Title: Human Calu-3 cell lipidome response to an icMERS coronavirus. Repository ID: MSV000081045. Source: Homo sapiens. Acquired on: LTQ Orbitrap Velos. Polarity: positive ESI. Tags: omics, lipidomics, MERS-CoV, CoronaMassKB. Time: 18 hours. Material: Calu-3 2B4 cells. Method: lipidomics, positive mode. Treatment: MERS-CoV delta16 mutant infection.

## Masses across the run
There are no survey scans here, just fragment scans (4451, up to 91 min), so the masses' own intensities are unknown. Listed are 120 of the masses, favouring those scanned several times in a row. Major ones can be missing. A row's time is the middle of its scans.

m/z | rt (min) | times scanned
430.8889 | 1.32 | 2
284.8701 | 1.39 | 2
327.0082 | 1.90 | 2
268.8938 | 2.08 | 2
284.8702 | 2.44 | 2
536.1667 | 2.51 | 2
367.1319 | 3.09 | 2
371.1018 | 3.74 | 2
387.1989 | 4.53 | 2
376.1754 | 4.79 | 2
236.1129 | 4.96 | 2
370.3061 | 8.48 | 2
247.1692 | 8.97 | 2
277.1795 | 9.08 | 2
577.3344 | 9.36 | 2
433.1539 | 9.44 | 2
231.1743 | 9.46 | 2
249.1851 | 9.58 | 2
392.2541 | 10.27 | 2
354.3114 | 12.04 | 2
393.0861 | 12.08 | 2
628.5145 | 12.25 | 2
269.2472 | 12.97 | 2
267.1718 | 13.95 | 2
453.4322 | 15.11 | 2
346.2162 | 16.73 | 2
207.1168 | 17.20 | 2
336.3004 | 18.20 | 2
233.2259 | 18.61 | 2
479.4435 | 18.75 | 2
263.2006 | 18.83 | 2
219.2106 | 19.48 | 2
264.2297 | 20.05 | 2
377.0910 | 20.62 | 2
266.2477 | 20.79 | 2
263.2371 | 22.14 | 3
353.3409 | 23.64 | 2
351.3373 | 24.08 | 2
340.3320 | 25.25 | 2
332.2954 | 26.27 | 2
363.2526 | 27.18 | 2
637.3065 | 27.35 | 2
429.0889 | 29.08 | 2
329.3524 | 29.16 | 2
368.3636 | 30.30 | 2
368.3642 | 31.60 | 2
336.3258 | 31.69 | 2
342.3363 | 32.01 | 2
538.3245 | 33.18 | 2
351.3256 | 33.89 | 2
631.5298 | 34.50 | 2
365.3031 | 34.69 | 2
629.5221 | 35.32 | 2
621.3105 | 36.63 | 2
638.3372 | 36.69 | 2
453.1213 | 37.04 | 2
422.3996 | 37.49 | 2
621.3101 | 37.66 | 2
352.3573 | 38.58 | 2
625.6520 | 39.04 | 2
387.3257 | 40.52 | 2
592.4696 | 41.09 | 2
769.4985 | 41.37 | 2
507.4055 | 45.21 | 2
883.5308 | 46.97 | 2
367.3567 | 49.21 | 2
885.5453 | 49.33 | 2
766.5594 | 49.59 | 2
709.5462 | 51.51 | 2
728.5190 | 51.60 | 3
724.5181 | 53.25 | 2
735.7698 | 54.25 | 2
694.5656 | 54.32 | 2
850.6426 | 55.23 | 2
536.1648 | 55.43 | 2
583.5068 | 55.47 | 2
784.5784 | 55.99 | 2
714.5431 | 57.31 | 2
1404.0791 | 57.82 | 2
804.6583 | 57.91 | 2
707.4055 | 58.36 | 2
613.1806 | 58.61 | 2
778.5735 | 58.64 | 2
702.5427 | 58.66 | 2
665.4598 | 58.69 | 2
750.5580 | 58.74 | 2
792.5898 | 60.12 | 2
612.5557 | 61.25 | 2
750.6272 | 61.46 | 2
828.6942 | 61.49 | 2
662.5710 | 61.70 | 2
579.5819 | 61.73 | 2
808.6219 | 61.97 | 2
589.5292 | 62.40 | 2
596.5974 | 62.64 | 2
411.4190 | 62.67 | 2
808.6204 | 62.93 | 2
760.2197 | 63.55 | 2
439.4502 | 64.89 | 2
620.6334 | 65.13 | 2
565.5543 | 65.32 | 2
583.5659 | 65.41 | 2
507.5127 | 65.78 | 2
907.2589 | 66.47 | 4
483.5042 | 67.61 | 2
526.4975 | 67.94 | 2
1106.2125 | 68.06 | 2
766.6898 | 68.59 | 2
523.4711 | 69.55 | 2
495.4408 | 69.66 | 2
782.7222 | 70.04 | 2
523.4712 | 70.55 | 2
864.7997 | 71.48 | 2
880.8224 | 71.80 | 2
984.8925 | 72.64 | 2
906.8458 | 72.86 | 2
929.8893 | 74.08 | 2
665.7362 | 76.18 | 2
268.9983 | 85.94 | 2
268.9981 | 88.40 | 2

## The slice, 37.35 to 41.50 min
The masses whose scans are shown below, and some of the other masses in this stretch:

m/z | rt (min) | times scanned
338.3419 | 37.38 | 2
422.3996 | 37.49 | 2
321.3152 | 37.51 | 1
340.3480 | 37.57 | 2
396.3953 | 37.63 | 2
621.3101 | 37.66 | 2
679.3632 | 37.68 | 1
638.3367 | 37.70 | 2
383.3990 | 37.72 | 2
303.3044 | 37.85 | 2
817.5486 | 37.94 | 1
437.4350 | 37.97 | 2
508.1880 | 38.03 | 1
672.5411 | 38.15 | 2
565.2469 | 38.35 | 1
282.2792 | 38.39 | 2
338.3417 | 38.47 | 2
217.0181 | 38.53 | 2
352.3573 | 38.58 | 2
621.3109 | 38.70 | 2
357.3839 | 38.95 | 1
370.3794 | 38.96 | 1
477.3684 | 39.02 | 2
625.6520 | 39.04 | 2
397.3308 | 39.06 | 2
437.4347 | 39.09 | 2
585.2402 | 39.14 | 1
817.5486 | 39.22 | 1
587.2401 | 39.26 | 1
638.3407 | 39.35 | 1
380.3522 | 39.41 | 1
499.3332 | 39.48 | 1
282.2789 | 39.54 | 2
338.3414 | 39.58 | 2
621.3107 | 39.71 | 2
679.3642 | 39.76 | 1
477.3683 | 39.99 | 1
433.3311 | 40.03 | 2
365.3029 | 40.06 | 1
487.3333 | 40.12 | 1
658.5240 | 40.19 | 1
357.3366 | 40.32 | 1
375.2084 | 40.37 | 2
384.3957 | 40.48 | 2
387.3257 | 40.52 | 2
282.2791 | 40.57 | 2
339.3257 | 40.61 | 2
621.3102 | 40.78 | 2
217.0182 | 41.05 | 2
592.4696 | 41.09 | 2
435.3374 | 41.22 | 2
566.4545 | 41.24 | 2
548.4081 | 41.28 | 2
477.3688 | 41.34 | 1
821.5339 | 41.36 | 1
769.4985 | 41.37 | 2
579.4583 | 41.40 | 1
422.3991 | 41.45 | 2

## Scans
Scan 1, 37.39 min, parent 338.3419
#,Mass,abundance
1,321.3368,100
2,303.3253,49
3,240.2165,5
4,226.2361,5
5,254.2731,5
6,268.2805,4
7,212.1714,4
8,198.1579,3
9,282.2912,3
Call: The ion is C22H44NO+. A better scan would help confirm this.

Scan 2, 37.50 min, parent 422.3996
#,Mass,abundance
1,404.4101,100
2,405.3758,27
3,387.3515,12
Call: Best ion formula, uncertain: C27H52NO2+. A better scan would help confirm this. Some main peaks are unassigned, so the spectrum may be mixed.

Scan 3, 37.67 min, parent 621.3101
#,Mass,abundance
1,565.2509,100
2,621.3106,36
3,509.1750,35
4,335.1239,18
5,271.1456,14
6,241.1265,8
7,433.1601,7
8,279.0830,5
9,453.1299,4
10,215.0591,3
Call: The ion is C33H51O7P2+. A better scan would help confirm this.

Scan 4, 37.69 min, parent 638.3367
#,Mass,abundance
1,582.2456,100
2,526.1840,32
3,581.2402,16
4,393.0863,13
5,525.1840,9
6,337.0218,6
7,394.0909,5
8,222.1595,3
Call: Best ion formula, uncertain: C33H54NO7P2+. This ion alone may not settle the call. Some main peaks are unassigned, so the spectrum may be mixed.

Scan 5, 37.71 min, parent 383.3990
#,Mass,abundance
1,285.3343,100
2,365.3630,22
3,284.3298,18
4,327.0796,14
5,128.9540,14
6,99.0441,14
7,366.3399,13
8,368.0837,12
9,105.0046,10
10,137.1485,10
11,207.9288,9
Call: Best ion formula, uncertain: C24H51N2O+. A better scan would help confirm this.

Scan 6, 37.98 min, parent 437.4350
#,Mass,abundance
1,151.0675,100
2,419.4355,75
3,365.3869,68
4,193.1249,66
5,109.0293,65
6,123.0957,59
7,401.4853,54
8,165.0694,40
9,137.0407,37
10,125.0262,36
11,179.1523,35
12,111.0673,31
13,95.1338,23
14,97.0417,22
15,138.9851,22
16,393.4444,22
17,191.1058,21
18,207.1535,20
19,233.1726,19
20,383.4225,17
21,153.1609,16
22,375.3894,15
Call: The ion is C29H57O2+. A better scan would help confirm this. Some main peaks are unassigned, so the spectrum may be mixed.

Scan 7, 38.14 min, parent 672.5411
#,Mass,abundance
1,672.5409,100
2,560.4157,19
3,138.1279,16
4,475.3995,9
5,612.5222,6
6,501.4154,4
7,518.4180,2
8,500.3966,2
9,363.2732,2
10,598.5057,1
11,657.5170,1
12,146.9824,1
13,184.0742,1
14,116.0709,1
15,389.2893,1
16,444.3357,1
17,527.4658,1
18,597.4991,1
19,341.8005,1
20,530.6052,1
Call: Formula candidates: C38H74NO8+ 0.73. If right, neutral C38H73NO8, [M+H]+. If C38H74NO8+: fragments: 612.5222 C36H70NO6+, 598.5057 C35H68NO6+, 560.4157 C30H58NO8+, 501.4154 C29H57O6+, 500.3966 C28H54NO6+, 475.3995 C27H55O6+, 389.2893 C21H41O6+, 363.2732 C19H39O6+, 138.1279 C9H16N+, 116.0709 C5H10NO2+. Mass differences fit C2H4O2 to 612.5222.

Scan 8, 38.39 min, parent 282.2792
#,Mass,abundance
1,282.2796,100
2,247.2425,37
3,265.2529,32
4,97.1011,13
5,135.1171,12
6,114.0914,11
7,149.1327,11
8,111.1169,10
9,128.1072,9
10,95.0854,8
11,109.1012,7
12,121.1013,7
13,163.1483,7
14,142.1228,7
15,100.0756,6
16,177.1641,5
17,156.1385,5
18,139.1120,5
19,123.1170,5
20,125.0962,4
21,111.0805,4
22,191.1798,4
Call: A weak lead: FA 18:1 amide, C18H35NO, [M+H]+. Confidence 0.61.
Fragment ions:
  95.0854 C7H11+ (loss of C11H25NO)
  97.1011 C7H13+ (loss of C11H23NO)
  100.0756 C5H10NO+ (loss of C13H26)
  109.1012 C8H13+ (loss of C10H23NO)
  111.0805 C7H11O+ (loss of C11H25N)
  111.1169 C8H15+ (loss of C10H21NO)
  114.0914 C6H12NO+ (loss of C12H24)
  121.1013 C9H13+
  123.1170 C9H15+ (loss of C9H21NO)
  125.0962 C8H13O+ (loss of C10H23N)
  128.1072 C7H14NO+ (loss of C11H22)
  135.1171 C10H15+
  139.1120 C9H15O+ (loss of C9H21N)
  142.1228 C8H16NO+ (loss of C10H20)
  149.1327 C11H17+
  156.1385 C9H18NO+ (loss of C9H18)
  247.2425 C18H31+ (loss of H2O + NH3)
  265.2529 C18H33O+ (loss of NH3)
  282.2796 precursor

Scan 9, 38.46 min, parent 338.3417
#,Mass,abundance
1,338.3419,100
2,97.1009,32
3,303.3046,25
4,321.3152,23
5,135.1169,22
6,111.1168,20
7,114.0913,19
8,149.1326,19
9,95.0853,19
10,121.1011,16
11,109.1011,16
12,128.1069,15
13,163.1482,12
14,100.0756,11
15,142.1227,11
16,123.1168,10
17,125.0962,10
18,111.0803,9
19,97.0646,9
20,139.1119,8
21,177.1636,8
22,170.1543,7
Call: Lipid FA 22:1 amide (C22H43NO, [M+H]+); chains and positions are not fixed. Confidence 0.98.
Fragment ions:
  95.0853 C7H11+
  97.0646 C6H9O+
  97.1009 C7H13+
  100.0756 C5H10NO+
  109.1011 C8H13+
  111.0803 C7H11O+
  111.1168 C8H15+
  114.0913 C6H12NO+
  121.1011 C9H13+
  123.1168 C9H15+
  125.0962 C8H13O+
  128.1069 C7H14NO+
  135.1169 C10H15+
  139.1119 C9H15O+ (loss of C13H29N)
  142.1227 C8H16NO+ (loss of C14H28)
  149.1326 C11H17+
  163.1482 C12H19+
  170.1543 C10H20NO+ (loss of C12H24)
  177.1636 C13H21+
  303.3046 C22H39+ (loss of H2O + NH3)
  321.3152 C22H41O+ (loss of NH3)
  338.3419 precursor

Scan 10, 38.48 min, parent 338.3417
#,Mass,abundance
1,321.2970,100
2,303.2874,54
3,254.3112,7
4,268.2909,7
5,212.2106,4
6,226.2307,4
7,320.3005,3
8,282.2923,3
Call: Best ion formula, uncertain: C22H44NO+. A better scan would help confirm this. Some main peaks are unassigned, so the spectrum may be mixed.

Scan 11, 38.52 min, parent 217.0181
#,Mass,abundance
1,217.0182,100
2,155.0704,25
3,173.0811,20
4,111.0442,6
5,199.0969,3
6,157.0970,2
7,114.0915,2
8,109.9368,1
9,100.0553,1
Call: Low-mass fragments fit 111.0442 C6H7O2+.

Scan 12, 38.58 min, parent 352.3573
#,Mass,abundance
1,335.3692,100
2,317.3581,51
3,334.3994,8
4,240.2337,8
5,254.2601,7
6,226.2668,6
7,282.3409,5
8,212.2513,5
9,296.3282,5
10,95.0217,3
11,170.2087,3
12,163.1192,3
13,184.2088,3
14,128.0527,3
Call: The ion is C23H46NO+. A better scan would help confirm this. Some main peaks are unassigned, so the spectrum may be mixed.

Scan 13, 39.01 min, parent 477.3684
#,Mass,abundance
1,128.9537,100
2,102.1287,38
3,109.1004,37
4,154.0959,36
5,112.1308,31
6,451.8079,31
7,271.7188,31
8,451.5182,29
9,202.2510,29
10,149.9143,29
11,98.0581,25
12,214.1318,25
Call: Best ion formula, uncertain: C28H49N2O4+. A better scan would help confirm this.

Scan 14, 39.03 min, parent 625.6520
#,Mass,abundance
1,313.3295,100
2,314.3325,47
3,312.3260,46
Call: Best ion formula, uncertain: C40H83N2O2+. What was isolated is the M+2 isotope of that ion.

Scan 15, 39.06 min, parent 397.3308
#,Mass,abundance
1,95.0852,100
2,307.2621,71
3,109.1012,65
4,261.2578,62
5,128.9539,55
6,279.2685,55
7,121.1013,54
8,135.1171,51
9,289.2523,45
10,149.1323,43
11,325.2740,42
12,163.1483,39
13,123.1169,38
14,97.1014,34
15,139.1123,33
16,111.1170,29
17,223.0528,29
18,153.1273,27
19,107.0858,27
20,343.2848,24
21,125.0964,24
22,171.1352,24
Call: Best ion formula, uncertain: C24H45O4+. Confidence 0.78.
Fragment ions:
  95.0852 C7H11+
  97.1014 C7H13+
  107.0858 C8H11+
  109.1012 C8H13+
  111.1170 C8H15+
  121.1013 C9H13+
  123.1169 C9H15+
  125.0964 C8H13O+
  135.1171 C10H15+
  139.1123 C9H15O+
  149.1323 C11H17+
  153.1273 C10H17O+
  163.1483 C12H19+
  261.2578 C19H33+ (loss of C5H12O4)
  279.2685 C19H35O+ (loss of C5H10O3)
  307.2621 C20H35O2+ (loss of C4H10O2)
  325.2740 C20H37O3+ (loss of C4H8O)
  343.2848 C20H39O4+ (loss of C4H6)

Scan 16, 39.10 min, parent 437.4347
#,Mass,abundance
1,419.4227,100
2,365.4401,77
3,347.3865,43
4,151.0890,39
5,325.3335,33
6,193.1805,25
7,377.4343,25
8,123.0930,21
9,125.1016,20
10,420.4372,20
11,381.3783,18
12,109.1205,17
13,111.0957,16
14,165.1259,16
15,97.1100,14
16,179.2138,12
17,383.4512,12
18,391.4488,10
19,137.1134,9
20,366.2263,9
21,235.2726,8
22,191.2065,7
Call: Best ion formula, uncertain: C29H57O2+.

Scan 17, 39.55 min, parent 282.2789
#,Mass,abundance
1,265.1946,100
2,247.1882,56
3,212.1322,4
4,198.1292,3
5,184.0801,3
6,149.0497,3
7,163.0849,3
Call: The ion is C18H36NO+. A better scan would help confirm this. Some main peaks are unassigned, so the spectrum may be mixed.

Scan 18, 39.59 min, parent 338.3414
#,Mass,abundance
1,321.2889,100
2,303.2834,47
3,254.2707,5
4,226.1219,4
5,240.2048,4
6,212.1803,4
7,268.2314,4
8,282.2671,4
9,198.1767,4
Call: The ion is C22H44NO+. A better scan would help confirm this. Some main peaks are unassigned, so the spectrum may be mixed.

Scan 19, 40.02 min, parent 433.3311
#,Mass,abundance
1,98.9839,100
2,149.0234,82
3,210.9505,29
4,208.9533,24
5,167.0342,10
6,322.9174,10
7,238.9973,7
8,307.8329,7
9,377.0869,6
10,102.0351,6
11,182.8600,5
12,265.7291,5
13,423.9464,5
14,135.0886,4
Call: Best ion formula, uncertain: C27H45O4+. A better scan would help confirm this.

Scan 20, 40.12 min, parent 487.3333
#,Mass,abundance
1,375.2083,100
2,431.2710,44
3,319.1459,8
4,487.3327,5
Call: Likely formula C30H47O3P ([M+H]+, ion C30H48O3P+). Confidence 0.97. Likely class: Benzene and substituted derivatives.
Fragment ions:
  319.1459 C18H24O3P+ (loss of C12H24)
  375.2083 C22H32O3P+ (loss of C8H16)
  431.2710 C26H40O3P+ (loss of C4H8)
  487.3327 precursor

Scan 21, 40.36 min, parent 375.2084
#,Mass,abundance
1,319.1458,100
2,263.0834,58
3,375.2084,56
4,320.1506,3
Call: Formula candidates: C22H32O3P+ 0.69; C21H28FN2O3+ 0.12. If C22H32O3P+: peaks explained: 319.1458 C18H24O3P+, 263.0834 C14H16O3P+. Mass differences fit C4H8 to 319.1458.

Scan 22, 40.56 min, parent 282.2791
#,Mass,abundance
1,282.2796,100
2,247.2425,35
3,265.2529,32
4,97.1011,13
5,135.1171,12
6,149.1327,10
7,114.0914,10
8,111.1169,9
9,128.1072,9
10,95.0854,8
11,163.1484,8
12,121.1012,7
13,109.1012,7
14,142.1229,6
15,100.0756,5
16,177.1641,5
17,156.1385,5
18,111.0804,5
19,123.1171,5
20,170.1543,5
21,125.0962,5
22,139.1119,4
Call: A weak lead: FA 18:1 amide, C18H35NO, [M+H]+. Confidence 0.61.
Fragment ions:
  95.0854 C7H11+ (loss of C11H25NO)
  97.1011 C7H13+ (loss of C11H23NO)
  100.0756 C5H10NO+ (loss of C13H26)
  109.1012 C8H13+ (loss of C10H23NO)
  111.0804 C7H11O+ (loss of C11H25N)
  111.1169 C8H15+ (loss of C10H21NO)
  114.0914 C6H12NO+ (loss of C12H24)
  121.1012 C9H13+
  123.1171 C9H15+ (loss of C9H21NO)
  125.0962 C8H13O+ (loss of C10H23N)
  128.1072 C7H14NO+ (loss of C11H22)
  135.1171 C10H15+
  139.1119 C9H15O+ (loss of C9H21N)
  142.1229 C8H16NO+ (loss of C10H20)
  149.1327 C11H17+
  156.1385 C9H18NO+ (loss of C9H18)
  170.1543 C10H20NO+ (loss of C8H16)
  247.2425 C18H31+ (loss of H2O + NH3)
  265.2529 C18H33O+ (loss of NH3)
  282.2796 precursor

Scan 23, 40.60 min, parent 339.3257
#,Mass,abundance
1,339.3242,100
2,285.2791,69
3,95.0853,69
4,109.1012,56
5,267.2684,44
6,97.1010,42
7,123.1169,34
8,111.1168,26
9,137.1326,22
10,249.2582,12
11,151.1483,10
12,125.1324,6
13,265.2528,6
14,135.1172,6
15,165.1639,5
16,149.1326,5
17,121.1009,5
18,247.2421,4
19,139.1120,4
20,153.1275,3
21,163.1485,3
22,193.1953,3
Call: The ion is C22H43O2+. Confidence 0.98.
Fragment ions:
  95.0853 C7H11+
  97.1010 C7H13+
  109.1012 C8H13+
  111.1168 C8H15+
  121.1009 C9H13+
  123.1169 C9H15+
  125.1324 C9H17+
  135.1172 C10H15+
  137.1326 C10H17+
  139.1120 C9H15O+
  149.1326 C11H17+
  151.1483 C11H19+ (loss of C11H24O2)
  153.1275 C10H17O+ (loss of C12H26O)
  163.1485 C12H19+
  165.1639 C12H21+ (loss of C10H22O2)
  193.1953 C14H25+ (loss of C8H18O2)
  249.2582 C18H33+ (loss of C4H10O2)
  265.2528 C18H33O+ (loss of C4H10O)
  267.2684 C18H35O+ (loss of C4H8O)
  285.2791 C18H37O2+ (loss of C4H6)
  339.3242 precursor

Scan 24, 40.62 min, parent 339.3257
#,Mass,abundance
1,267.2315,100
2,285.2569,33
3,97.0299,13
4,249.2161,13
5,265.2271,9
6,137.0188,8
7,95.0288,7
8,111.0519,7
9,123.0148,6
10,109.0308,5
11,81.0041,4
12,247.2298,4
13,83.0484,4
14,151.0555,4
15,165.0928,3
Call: Best ion formula, uncertain: C22H43O2+. Confidence 0.84.
Fragment ions:
  267.2315 C17H31O2+ (loss of C5H12)

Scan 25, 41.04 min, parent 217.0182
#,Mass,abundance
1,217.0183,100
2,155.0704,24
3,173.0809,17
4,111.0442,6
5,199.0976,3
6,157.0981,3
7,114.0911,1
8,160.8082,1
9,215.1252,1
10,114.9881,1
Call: Low-mass fragments fit 111.0442 C6H7O2+.

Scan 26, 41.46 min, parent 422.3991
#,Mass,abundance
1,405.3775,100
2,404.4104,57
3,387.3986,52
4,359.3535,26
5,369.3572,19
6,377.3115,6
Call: Best ion formula, uncertain: C27H52NO2+. A better scan would help confirm this.

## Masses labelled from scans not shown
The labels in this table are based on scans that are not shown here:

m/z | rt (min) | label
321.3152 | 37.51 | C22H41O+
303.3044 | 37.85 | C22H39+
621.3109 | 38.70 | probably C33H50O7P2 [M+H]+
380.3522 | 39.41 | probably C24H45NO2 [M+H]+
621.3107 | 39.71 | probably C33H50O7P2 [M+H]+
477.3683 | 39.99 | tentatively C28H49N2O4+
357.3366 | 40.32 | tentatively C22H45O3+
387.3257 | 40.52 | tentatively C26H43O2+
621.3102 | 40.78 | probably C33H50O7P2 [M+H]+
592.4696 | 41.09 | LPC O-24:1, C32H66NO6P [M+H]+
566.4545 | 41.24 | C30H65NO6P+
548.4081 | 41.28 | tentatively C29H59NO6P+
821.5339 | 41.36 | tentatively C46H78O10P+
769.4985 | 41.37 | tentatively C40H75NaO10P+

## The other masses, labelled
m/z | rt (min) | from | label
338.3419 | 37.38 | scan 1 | probably C22H44NO+
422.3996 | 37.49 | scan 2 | tentatively C27H52NO2+ (the spectrum may be mixed)
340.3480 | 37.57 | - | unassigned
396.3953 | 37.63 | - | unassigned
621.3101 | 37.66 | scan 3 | probably C33H51O7P2+
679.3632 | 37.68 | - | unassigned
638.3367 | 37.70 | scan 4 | tentatively C33H54NO7P2+ (the spectrum may be mixed)
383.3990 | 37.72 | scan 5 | tentatively C24H51N2O+
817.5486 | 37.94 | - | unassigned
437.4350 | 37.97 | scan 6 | probably C29H57O2+ (the spectrum may be mixed)
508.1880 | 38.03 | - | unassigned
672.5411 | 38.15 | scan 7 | unassigned
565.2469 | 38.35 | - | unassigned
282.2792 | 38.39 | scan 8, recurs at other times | tentatively FA 18:1 amide, C18H35NO [M+H]+, usually a lab contaminant (perhaps background, or a peak's tail)
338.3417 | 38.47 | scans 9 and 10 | FA 22:1 amide, C22H43NO [M+H]+, usually a lab contaminant
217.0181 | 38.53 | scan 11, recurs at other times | unassigned (perhaps background, or a peak's tail)
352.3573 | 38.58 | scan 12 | probably C23H46NO+ (the spectrum may be mixed)
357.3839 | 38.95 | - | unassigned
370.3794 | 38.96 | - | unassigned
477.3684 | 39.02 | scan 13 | tentatively C28H49N2O4+
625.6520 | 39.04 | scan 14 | perhaps an isotope peak of C40H83N2O2+
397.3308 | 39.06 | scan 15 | tentatively C24H45O4+
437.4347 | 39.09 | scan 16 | tentatively C29H57O2+
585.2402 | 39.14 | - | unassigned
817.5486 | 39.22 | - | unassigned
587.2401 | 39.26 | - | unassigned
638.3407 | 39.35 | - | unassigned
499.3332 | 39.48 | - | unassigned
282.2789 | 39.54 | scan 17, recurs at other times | probably C18H36NO+ (the spectrum may be mixed) (perhaps background, or a peak's tail)
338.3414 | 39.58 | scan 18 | probably C22H44NO+ (the spectrum may be mixed)
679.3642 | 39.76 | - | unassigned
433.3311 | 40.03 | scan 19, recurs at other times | tentatively C27H45O4+ (perhaps background, or a peak's tail)
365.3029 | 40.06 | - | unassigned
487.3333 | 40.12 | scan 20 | probably C30H47O3P [M+H]+
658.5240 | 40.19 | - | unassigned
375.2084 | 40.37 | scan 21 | unassigned
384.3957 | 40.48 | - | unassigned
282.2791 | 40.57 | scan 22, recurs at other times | tentatively FA 18:1 amide, C18H35NO [M+H]+, usually a lab contaminant (perhaps background, or a peak's tail)
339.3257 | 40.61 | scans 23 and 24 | C22H43O2+
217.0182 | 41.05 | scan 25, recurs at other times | unassigned (perhaps background, or a peak's tail)
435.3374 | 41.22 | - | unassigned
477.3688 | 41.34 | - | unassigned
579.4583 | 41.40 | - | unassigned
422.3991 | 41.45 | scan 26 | tentatively C27H52NO2+